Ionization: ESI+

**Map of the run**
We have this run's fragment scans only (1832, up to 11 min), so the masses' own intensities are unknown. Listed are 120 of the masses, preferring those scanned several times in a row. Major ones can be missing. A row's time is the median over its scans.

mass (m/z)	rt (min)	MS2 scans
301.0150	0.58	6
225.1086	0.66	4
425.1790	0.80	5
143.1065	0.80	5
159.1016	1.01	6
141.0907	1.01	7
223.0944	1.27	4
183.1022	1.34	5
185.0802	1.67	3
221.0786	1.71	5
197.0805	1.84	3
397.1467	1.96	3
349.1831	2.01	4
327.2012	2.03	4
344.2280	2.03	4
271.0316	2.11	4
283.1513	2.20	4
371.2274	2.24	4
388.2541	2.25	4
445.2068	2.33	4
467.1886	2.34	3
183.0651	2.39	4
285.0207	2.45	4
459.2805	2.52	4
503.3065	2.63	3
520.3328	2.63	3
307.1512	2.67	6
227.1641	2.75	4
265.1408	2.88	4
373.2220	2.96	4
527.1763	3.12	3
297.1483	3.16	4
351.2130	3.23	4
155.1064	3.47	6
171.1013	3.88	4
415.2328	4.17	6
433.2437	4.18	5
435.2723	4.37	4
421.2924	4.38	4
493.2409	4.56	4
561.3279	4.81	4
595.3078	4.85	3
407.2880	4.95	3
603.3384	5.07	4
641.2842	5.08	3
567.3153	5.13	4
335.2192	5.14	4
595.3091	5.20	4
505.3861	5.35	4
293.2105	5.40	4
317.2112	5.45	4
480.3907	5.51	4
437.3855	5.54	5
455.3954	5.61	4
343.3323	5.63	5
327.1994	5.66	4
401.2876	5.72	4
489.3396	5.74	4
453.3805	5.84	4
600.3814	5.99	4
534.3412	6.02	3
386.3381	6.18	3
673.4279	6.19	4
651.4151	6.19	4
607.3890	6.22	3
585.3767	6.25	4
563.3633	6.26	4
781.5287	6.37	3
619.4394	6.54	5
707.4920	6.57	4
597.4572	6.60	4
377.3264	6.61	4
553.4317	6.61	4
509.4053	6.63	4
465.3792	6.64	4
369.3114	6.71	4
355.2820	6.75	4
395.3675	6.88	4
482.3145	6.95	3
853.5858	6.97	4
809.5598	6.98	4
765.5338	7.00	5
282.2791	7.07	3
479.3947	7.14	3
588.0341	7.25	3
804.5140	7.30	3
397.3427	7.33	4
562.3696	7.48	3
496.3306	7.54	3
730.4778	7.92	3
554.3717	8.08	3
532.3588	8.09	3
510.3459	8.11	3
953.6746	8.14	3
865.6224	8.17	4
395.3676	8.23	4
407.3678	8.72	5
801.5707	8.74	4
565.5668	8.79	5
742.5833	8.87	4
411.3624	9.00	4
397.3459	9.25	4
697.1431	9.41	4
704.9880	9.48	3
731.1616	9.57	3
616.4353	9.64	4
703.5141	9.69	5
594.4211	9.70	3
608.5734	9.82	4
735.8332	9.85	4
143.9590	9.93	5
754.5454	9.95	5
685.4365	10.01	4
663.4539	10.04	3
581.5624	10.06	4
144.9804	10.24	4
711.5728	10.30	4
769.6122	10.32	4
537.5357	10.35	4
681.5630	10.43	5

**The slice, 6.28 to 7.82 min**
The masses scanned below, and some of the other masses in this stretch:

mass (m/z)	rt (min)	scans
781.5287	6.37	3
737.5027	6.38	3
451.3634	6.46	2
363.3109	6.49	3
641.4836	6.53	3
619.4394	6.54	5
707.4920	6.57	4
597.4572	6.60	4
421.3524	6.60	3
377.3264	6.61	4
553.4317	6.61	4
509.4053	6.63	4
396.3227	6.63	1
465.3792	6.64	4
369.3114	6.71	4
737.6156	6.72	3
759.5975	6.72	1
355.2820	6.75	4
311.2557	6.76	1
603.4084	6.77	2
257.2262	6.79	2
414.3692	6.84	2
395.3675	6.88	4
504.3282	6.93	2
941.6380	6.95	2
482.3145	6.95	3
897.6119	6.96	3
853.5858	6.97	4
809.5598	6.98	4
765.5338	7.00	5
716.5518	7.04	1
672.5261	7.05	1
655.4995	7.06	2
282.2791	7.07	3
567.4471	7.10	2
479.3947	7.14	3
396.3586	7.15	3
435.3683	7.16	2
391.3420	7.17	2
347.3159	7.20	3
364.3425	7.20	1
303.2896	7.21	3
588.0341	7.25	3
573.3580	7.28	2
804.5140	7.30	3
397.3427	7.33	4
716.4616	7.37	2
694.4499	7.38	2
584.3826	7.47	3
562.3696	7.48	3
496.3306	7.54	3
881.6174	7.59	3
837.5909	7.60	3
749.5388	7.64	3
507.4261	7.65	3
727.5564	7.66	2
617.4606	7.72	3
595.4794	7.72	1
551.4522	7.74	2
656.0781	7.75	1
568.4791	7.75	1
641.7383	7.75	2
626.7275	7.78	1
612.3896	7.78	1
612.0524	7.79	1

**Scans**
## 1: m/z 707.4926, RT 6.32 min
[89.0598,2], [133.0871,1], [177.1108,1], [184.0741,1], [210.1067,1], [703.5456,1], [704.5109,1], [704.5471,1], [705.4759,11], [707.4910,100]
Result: Tentative composition C46H69NaO2P+. This scan alone may not settle the call.

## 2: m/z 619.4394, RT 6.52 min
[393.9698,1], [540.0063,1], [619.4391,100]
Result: Tentative composition C31H64NaO10+. Another ion of the same compound would help confirm this.

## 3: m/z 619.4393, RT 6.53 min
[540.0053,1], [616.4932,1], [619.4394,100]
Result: Tentative composition C31H64NaO10+. Another ion of the same compound would help confirm this.

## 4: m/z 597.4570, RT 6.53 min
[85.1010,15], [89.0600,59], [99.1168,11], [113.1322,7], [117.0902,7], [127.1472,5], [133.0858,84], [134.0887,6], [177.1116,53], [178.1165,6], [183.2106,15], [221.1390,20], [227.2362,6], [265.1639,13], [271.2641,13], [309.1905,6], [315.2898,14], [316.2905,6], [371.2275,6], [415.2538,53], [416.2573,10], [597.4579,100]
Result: Likely formula C31H64O10 ([M+H]+, ion C31H65O10+). (p = 0.85).
Fragment ions:
- 597.4579 precursor
- 415.2538 C18H39O10+
- 371.2275 C16H35O9+
- 315.2898 C19H39O3+
- 309.1905 C14H29O7+
- 271.2641 C17H35O2+
- 265.1639 C12H25O6+
- 227.2362 C15H31O+
- 221.1390 C10H21O5+
- 183.2106 C13H27+
- 177.1116 C8H17O4+
- 133.0858 C6H13O3+
- 127.1472 C9H19+
- 117.0902 C6H13O2+
- 113.1322 C8H17+
- 99.1168 C7H15+
- 89.0600 C4H9O2+
- 85.1010 C6H13+
Structure candidates for C31H64O10 [M+H]+, most likely first:
- CCCCCCCCCCCCCOCCOCCOCCOCCOCCOCCOCCOCCOCCO (0.35)
- CCCCCCCCCCC(C)COCCOCCOCCOCCOCCOCCOCCOCCOCCO (0.04)
- CC(C)CCCCCCCCCCOCCOCCOCCOCCOCCOCCOCCOCCOCCO (0.04)
- CCCCCCCC(CCCCC)OCCOCCOCCOCCOCCOCCOCCOCCOCCO (0.03)
- something else (0.54)

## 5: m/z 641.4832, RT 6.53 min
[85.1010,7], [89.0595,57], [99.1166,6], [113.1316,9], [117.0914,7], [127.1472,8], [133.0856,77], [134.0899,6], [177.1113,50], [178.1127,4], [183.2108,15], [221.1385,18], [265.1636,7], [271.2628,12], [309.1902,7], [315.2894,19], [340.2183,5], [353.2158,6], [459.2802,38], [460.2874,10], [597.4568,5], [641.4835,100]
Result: Tentatively C13-Alcohol-10-ethoxylate, CCCCCCCCCCCCCOCCOCCOCCOCCOCCOCCOCCOCCOCCOCCO or a related isomer (C33H68O11, [M+H]+). (p = 0.51).
Fragment ions:
- 641.4835 precursor
- 597.4568 C31H65O10+ (C2H4O lost)
- 459.2802 C20H43O11+
- 353.2158 C16H33O8+
- 315.2894 C19H39O3+
- 309.1902 C14H29O7+
- 271.2628 C17H35O2+
- 265.1636 C12H25O6+
- 221.1385 C10H21O5+
- 183.2108 C13H27+
- 177.1113 C8H17O4+
- 133.0856 C6H13O3+
- 127.1472 C9H19+
- 117.0914 C6H13O2+
- 113.1316 C8H17+
- 99.1166 C7H15+
- 89.0595 C4H9O2+
- 85.1010 C6H13+
Structure candidates for C33H68O11 [M+H]+, most likely first:
- C13-Alcohol-10-ethoxylate, CCCCCCCCCCCCCOCCOCCOCCOCCOCCOCCOCCOCCOCCOCCO (0.34)
- CC(C)CCCCCCCCCCOCCOCCOCCOCCOCCOCCOCCOCCOCCOCCO (0.03)
- something else (0.63)

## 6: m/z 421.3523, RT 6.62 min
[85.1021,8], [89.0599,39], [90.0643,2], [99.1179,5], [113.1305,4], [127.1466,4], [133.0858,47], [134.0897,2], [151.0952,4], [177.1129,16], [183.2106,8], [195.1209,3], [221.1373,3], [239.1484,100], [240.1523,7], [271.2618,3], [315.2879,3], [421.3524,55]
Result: Likely formula C23H48O6 ([M+H]+, ion C23H49O6+). (p = 0.97). Likely class: Organooxygen compounds.
Fragment ions:
- 421.3524 precursor
- 239.1484 C10H23O6+
- 183.2106 C13H27+
- 85.1021 C6H13+
Structure candidates for C23H48O6 [M+H]+, most likely first:
- 2-[2-[2-[2-(2-tridecoxyethoxy)ethoxy]ethoxy]ethoxy]ethanol, CCCCCCCCCCCCCOCCOCCOCCOCCOCCO (0.46)
- CC(C)CC(C)CC(C)CC(C)COCCOCCOCCOCCOCCO (0.04)
- CC(C)CC(C)CCCC(C)CCOCCOCCOCCOCCOCCO (0.03)
- something else (0.47)

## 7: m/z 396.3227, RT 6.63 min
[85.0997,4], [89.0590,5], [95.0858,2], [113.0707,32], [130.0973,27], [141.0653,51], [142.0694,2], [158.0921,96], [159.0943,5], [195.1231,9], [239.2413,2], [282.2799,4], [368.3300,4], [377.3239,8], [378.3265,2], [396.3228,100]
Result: Tentative composition C22H42N3O3+. (p = 0.74).
Fragment ions:
- 396.3228 precursor
- 282.2799 C18H36NO+
- 158.0921 C6H12N3O2+
- 141.0653 C6H9N2O2+
- 130.0973 C5H12N3O+
- 113.0707 C5H9N2O+

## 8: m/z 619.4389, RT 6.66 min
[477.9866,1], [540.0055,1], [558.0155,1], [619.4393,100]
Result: Elutes with scan 4, and the two masses fit one molecule, C31H64O10, as [M+H]+ there and [M+Na]+ here. The ion is then C31H64NaO10+.

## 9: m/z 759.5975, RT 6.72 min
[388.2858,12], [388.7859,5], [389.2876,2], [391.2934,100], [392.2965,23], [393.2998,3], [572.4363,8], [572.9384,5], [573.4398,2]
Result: Tentative composition C42H80N4NaO6+. Another ion of the same compound would help confirm this. (p = 0.85).
Fragment ions:
- 391.2934 C21H40N2NaO3+
- 388.2858 C24H38NO3+

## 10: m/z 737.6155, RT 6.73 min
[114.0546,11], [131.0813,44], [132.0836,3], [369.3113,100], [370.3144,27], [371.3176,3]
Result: Tentative composition C42H81N4O6+. (p = 0.87).
Fragment ions:
- 369.3113 C21H41N2O3+
- 131.0813 C5H11N2O2+
- 114.0546 C5H8NO2+

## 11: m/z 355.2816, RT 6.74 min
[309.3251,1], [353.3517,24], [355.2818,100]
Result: Ion formula C19H40NaO4+; adduct and structure open. Another ion of the same compound would help confirm this.

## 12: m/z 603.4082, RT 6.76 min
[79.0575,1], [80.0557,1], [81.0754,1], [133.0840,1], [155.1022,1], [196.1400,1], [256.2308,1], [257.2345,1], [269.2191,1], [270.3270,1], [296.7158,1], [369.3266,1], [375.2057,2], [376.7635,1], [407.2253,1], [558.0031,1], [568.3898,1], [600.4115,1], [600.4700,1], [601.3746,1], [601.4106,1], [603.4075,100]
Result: Tentative composition C30H60NaO10+. Another ion of the same compound would help confirm this.

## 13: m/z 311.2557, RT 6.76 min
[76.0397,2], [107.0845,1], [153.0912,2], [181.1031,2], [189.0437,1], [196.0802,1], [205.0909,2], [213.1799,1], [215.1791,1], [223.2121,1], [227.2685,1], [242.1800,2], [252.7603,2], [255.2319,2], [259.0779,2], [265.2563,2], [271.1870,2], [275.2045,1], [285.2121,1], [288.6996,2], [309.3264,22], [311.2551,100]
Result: Ion formula C17H36NaO3+; adduct and structure open. Another ion of the same compound would help confirm this.

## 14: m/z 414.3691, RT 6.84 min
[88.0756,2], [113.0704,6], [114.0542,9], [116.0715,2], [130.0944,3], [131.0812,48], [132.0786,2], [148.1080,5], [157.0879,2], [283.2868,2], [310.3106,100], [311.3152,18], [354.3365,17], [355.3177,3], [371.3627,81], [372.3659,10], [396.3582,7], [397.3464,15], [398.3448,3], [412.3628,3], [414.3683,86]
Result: Likely formula C23H47N3O3 ([M+H]+, ion C23H48N3O3+). (p = 0.95).
Fragment ions:
- 414.3683 precursor
- 396.3582 C23H46N3O2+ (H2O lost)
- 371.3627 C22H47N2O2+ (HNCO lost)
- 354.3365 C22H44NO2+ (CH4N2O lost)
- 310.3106 C20H40NO+
- 148.1080 C5H14N3O2+
- 131.0812 C5H11N2O2+
- 114.0542 C5H8NO2+
- 113.0704 C5H9N2O+
Structure candidates for C23H47N3O3 [M+H]+, most likely first:
- N-[2-[carbamoyl(2-hydroxyethyl)amino]ethyl]octadecanamide, CCCCCCCCCCCCCCCCCC(=O)NCCN(CCO)C(N)=O (0.48)
- something else (0.52)

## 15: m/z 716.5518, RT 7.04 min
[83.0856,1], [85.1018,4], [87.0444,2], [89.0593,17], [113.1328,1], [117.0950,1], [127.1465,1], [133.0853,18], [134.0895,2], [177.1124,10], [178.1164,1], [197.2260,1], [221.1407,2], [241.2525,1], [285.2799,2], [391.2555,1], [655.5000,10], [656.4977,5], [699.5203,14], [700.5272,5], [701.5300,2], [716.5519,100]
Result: Likely formula C36H74O12 ([M+NH4]+, ion C36H78NO12+). (p = 0.94).
Fragment ions:
- 716.5519 precursor
- 655.5000 C34H71O11+ (C2H7NO lost)
- 241.2525 C16H33O+
- 221.1407 C13H19NO2+•
- 197.2260 C14H29+
- 177.1124 C8H17O4+
- 133.0853 C6H13O3+
- 113.1328 C8H17+
- 89.0593 C4H9O2+
- 87.0444 C4H7O2+
- 85.1018 C6H13+
- 83.0856 C6H11+
Structure candidates for C36H74O12 [M+NH4]+, most likely first:
- CCCCCCCCCCCCCCOCCOCCOCCOCCOCCOCCOCCOCCOCCOCCOCCO (0.45)
- something else (0.55)

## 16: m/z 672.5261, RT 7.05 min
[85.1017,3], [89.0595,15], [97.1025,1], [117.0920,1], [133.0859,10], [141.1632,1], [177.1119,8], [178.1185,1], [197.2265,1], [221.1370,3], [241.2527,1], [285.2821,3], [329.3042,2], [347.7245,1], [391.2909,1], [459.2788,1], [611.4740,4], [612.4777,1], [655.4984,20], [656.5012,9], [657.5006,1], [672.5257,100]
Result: Likely formula C34H70O11 ([M+NH4]+, ion C34H74NO11+). (p = 0.94).
Fragment ions:
- 672.5257 precursor
- 655.4984 C34H71O11+ (NH3 lost)
- 611.4740 C32H67O10+ (C2H7NO lost)
- 459.2788 C20H43O11+
- 329.3042 C20H41O3+
- 241.2527 C16H33O+
- 197.2265 C14H29+
- 177.1119 C8H17O4+
- 141.1632 C10H21+
- 133.0859 C6H13O3+
- 117.0920 C6H13O2+
- 89.0595 C4H9O2+
- 85.1017 C6H13+
Structure candidates for C34H70O11 [M+NH4]+, most likely first:
- CCCCCCCCCCCCCCOCCOCCOCCOCCOCCOCCOCCOCCOCCOCCO (0.49)
- something else (0.51)

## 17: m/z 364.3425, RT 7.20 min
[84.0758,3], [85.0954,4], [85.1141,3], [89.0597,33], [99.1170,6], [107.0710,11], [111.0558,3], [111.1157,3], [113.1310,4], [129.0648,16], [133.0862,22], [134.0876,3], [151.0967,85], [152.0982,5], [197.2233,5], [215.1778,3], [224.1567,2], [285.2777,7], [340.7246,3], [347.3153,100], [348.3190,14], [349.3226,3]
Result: Likely formula C20H42O4 ([M+NH4]+, ion C20H46NO4+). (p = 0.95).
Fragment ions:
- 347.3153 C20H43O4+ (NH3 lost)
- 285.2777 C18H37O2+
- 151.0967 C6H15O4+
- 107.0710 C4H11O3+
- 99.1170 C7H15+
Structure candidates for C20H42O4 [M+NH4]+, most likely first:
- 2-[2-(2-tetradecoxyethoxy)ethoxy]ethanol, CCCCCCCCCCCCCCOCCOCCOCCO (0.47)
- something else (0.53)

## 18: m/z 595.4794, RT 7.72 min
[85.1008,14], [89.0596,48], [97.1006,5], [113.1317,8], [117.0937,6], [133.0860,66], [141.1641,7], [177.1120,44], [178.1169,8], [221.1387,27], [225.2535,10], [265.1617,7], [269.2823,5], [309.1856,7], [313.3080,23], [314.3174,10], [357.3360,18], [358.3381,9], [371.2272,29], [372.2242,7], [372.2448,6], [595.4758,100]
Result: Likely formula C32H66O9 ([M+H]+, ion C32H67O9+). (p = 0.94). Likely class: Organooxygen compounds.
Fragment ions:
- 595.4758 precursor
- 371.2272 C16H35O9+
- 357.3360 C22H45O3+
- 141.1641 C10H21+
- 113.1317 C8H17+
- 97.1006 C7H13+
- 85.1008 C6H13+
Structure candidates for C32H66O9 [M+H]+, most likely first:
- CCCCCCCCCCCCCCCCOCCOCCOCCOCCOCCOCCOCCOCCO (0.45)
- something else (0.55)

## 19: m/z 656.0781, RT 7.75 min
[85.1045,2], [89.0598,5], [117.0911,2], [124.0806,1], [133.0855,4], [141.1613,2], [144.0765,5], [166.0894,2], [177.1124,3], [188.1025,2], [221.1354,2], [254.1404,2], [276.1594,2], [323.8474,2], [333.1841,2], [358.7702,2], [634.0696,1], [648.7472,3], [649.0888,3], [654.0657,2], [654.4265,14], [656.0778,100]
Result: Low-mass fragments fit 144.0765 C5H10N3O2+, 133.0855 C6H13O3+, 117.0911 C6H13O2+, 89.0598 C4H9O2+. Often a marker: 133.0855 (polyethylene glycol unit), 89.0598 (polyethylene glycol unit); isomers are possible. Formula: undetermined. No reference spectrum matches.

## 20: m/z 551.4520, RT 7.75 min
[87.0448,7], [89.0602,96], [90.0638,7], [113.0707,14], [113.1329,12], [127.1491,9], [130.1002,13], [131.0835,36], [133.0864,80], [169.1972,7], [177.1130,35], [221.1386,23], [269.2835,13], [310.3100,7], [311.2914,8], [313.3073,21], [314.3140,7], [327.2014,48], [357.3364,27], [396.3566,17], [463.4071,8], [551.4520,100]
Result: Likely formula C30H62O8 ([M+H]+, ion C30H63O8+). (p = 0.93).
Fragment ions:
- 551.4520 precursor
- 357.3364 C22H45O3+
- 327.2014 C14H31O8+
- 269.2835 C18H37O+
- 113.1329 C8H17+
- 87.0448 C4H7O2+

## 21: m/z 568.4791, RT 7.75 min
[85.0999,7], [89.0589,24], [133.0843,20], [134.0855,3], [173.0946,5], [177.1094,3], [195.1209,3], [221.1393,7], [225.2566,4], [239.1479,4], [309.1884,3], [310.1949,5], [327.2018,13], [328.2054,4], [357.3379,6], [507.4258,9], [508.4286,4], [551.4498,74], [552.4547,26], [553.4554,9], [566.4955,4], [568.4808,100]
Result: Appears at about the same time as scan 20, and together they fit one molecule, C30H62O8, as [M+H]+ there and [M+NH4]+ here. So this ion is probably C30H66NO8+.
Fragment ions:
- 568.4808 precursor
- 551.4498 C30H63O8+ (NH3 lost)
- 507.4258 C28H59O7+ (C2H7NO lost)
- 327.2018 C14H31O8+
- 239.1479 C10H23O6+
- 225.2566 C16H33+

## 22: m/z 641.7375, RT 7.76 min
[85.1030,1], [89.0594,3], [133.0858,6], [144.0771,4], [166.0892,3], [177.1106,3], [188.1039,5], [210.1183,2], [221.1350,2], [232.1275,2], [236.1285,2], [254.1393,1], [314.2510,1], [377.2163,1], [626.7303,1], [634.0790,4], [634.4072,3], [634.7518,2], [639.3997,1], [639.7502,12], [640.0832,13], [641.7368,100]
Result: Low-mass fragments fit 144.0771 C5H10N3O2+, 133.0858 C6H13O3+, 89.0594 C4H9O2+. Often a marker: 133.0858 (polyethylene glycol unit), 89.0594 (polyethylene glycol unit); isomers are possible. Formula: undetermined. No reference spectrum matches.

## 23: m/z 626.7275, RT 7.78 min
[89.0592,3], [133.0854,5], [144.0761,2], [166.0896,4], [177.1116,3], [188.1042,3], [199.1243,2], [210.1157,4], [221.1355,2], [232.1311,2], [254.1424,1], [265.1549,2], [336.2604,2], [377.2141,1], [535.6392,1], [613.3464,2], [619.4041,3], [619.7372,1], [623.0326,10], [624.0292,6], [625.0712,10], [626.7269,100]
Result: Low-mass fragments fit 144.0761 C5H10N3O2+, 89.0592 C4H9O2+. Often a marker: 89.0592 (polyethylene glycol unit); isomers are possible. Formula: undetermined. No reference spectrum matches.

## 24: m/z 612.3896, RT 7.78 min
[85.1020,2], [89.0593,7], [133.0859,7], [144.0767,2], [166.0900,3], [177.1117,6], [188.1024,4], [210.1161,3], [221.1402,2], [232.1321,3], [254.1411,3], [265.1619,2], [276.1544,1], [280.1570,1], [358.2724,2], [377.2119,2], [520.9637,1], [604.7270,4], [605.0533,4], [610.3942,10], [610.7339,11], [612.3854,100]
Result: Low-mass fragments fit 144.0767 C5H10N3O2+, 133.0859 C6H13O3+, 89.0593 C4H9O2+. Often a marker: 133.0859 (polyethylene glycol unit), 89.0593 (polyethylene glycol unit); isomers are possible. Formula: undetermined. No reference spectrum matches.

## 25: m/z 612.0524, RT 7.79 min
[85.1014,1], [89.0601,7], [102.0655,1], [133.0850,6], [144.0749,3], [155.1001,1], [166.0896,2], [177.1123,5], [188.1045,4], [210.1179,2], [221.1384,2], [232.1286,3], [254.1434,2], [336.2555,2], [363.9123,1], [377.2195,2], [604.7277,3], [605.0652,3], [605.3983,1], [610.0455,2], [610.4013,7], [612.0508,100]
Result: Low-mass fragments fit 89.0601 C4H9O2+, 85.1014 C6H13+. Often a marker: 89.0601 (polyethylene glycol unit); isomers are possible. Formula: undetermined. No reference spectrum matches.

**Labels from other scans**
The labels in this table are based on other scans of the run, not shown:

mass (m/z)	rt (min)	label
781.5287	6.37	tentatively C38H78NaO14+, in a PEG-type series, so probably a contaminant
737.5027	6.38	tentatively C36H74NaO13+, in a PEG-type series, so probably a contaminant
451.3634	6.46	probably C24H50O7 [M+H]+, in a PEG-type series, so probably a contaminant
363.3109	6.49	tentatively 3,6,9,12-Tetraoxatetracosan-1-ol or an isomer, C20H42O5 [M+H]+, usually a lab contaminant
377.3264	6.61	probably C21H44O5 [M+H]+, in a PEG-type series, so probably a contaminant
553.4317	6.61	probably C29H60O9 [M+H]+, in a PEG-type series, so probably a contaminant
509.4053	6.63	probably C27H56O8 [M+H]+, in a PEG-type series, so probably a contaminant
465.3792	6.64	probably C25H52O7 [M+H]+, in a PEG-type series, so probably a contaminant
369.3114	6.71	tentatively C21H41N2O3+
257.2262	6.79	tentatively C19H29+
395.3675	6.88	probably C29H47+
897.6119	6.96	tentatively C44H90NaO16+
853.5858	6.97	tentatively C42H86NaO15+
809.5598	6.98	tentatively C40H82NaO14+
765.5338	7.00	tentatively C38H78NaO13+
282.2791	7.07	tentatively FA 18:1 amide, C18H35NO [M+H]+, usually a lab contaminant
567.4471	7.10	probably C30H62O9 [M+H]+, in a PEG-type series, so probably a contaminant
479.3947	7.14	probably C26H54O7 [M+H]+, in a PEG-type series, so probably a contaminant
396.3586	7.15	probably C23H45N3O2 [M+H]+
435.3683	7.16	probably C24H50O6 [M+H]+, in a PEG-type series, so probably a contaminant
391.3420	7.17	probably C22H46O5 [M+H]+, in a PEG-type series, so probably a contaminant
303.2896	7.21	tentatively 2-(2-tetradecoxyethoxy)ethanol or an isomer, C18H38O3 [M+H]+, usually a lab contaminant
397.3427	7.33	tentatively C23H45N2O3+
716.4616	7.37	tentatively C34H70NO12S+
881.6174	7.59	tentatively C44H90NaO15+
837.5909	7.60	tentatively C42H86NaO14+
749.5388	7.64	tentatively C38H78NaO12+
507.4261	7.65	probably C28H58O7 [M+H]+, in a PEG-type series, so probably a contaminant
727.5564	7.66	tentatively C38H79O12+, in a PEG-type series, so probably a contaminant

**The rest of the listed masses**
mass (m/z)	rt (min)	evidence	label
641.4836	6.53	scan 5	tentatively C13-Alcohol-10-ethoxylate or an isomer, C33H68O11 [M+H]+, usually a lab contaminant
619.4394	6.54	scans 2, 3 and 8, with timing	probably [M+Na]+ of the molecule that gives 597.4572 (C31H64O10), in a PEG-type series, so probably a contaminant
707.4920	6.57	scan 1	tentatively C46H69NaO2P+
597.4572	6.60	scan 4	probably C31H64O10 [M+H]+, in a PEG-type series, so probably a contaminant
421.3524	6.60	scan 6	probably C23H48O6 [M+H]+, in a PEG-type series, so probably a contaminant
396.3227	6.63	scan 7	tentatively C22H42N3O3+
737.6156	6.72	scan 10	tentatively C42H81N4O6+
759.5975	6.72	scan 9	tentatively C42H80N4NaO6+
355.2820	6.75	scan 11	probably C19H40NaO4+
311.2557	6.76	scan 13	probably C17H36NaO3+
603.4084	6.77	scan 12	tentatively C30H60NaO10+
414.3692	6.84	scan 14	probably C23H47N3O3 [M+H]+
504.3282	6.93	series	probably an ethoxylated polymer, one of a series with steps of C2H4O
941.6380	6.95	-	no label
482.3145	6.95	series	probably an ethoxylated polymer, one of a series with steps of C2H4O
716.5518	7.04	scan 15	probably C36H74O12 [M+NH4]+
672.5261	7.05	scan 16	probably C34H70O11 [M+NH4]+
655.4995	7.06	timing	probably [M+H]+ of the molecule that gives 672.5261 (C34H70O11)
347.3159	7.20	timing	probably [M+H]+ of the molecule that gives 364.3425 (C20H42O4)
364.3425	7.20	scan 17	probably C20H42O4 [M+NH4]+
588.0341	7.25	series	probably an ethoxylated polymer, one of a series with steps of C2H4O
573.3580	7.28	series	probably an ethoxylated polymer, one of a series with steps of C2H4O
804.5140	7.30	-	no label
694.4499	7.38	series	probably an ethoxylated polymer, one of a series with steps of C2H4O
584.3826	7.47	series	probably an ethoxylated polymer, one of a series with steps of C2H4O
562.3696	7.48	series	probably an ethoxylated polymer, one of a series with steps of C2H4O
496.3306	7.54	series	probably an ethoxylated polymer, one of a series with steps of C2H4O
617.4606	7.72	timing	probably [M+Na]+ of the molecule that gives 595.4794 (C32H66O9), in a PEG-type series, so probably a contaminant
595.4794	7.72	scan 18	probably C32H66O9 [M+H]+, in a PEG-type series, so probably a contaminant
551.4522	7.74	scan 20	probably C30H62O8 [M+H]+, in a PEG-type series, so probably a contaminant
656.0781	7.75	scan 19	no label
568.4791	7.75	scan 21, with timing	probably [M+NH4]+ of the molecule that gives 551.4522 (C30H62O8), in a PEG-type series, so probably a contaminant
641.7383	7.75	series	probably an ethoxylated polymer, one of a series with steps of C2H4O
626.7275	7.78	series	probably an ethoxylated polymer, one of a series with steps of C2H4O
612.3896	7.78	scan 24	no label
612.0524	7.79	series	probably an ethoxylated polymer, one of a series with steps of C2H4O

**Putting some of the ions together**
- At 6.60 min, 2 masses probably come from one molecule, C31H64O10, in a PEG-type series, so probably a contaminant: 597.4572 [M+H]+ and 619.4394 [M+Na]+.
- At 7.05 min, 2 masses probably come from one molecule, C34H70O11: 672.5261 [M+NH4]+ and 655.4995 [M+H]+.
- At 7.20 min, 2 masses probably come from one molecule, C20H42O4: 364.3425 [M+NH4]+ and 347.3159 [M+H]+.
- At 7.72 min, 2 masses probably come from one molecule, C32H66O9, in a PEG-type series, so probably a contaminant: 595.4794 [M+H]+ and 617.4606 [M+Na]+.
- At 7.74 min, 2 masses probably come from one molecule, C30H62O8, in a PEG-type series, so probably a contaminant: 551.4522 [M+H]+ and 568.4791 [M+NH4]+.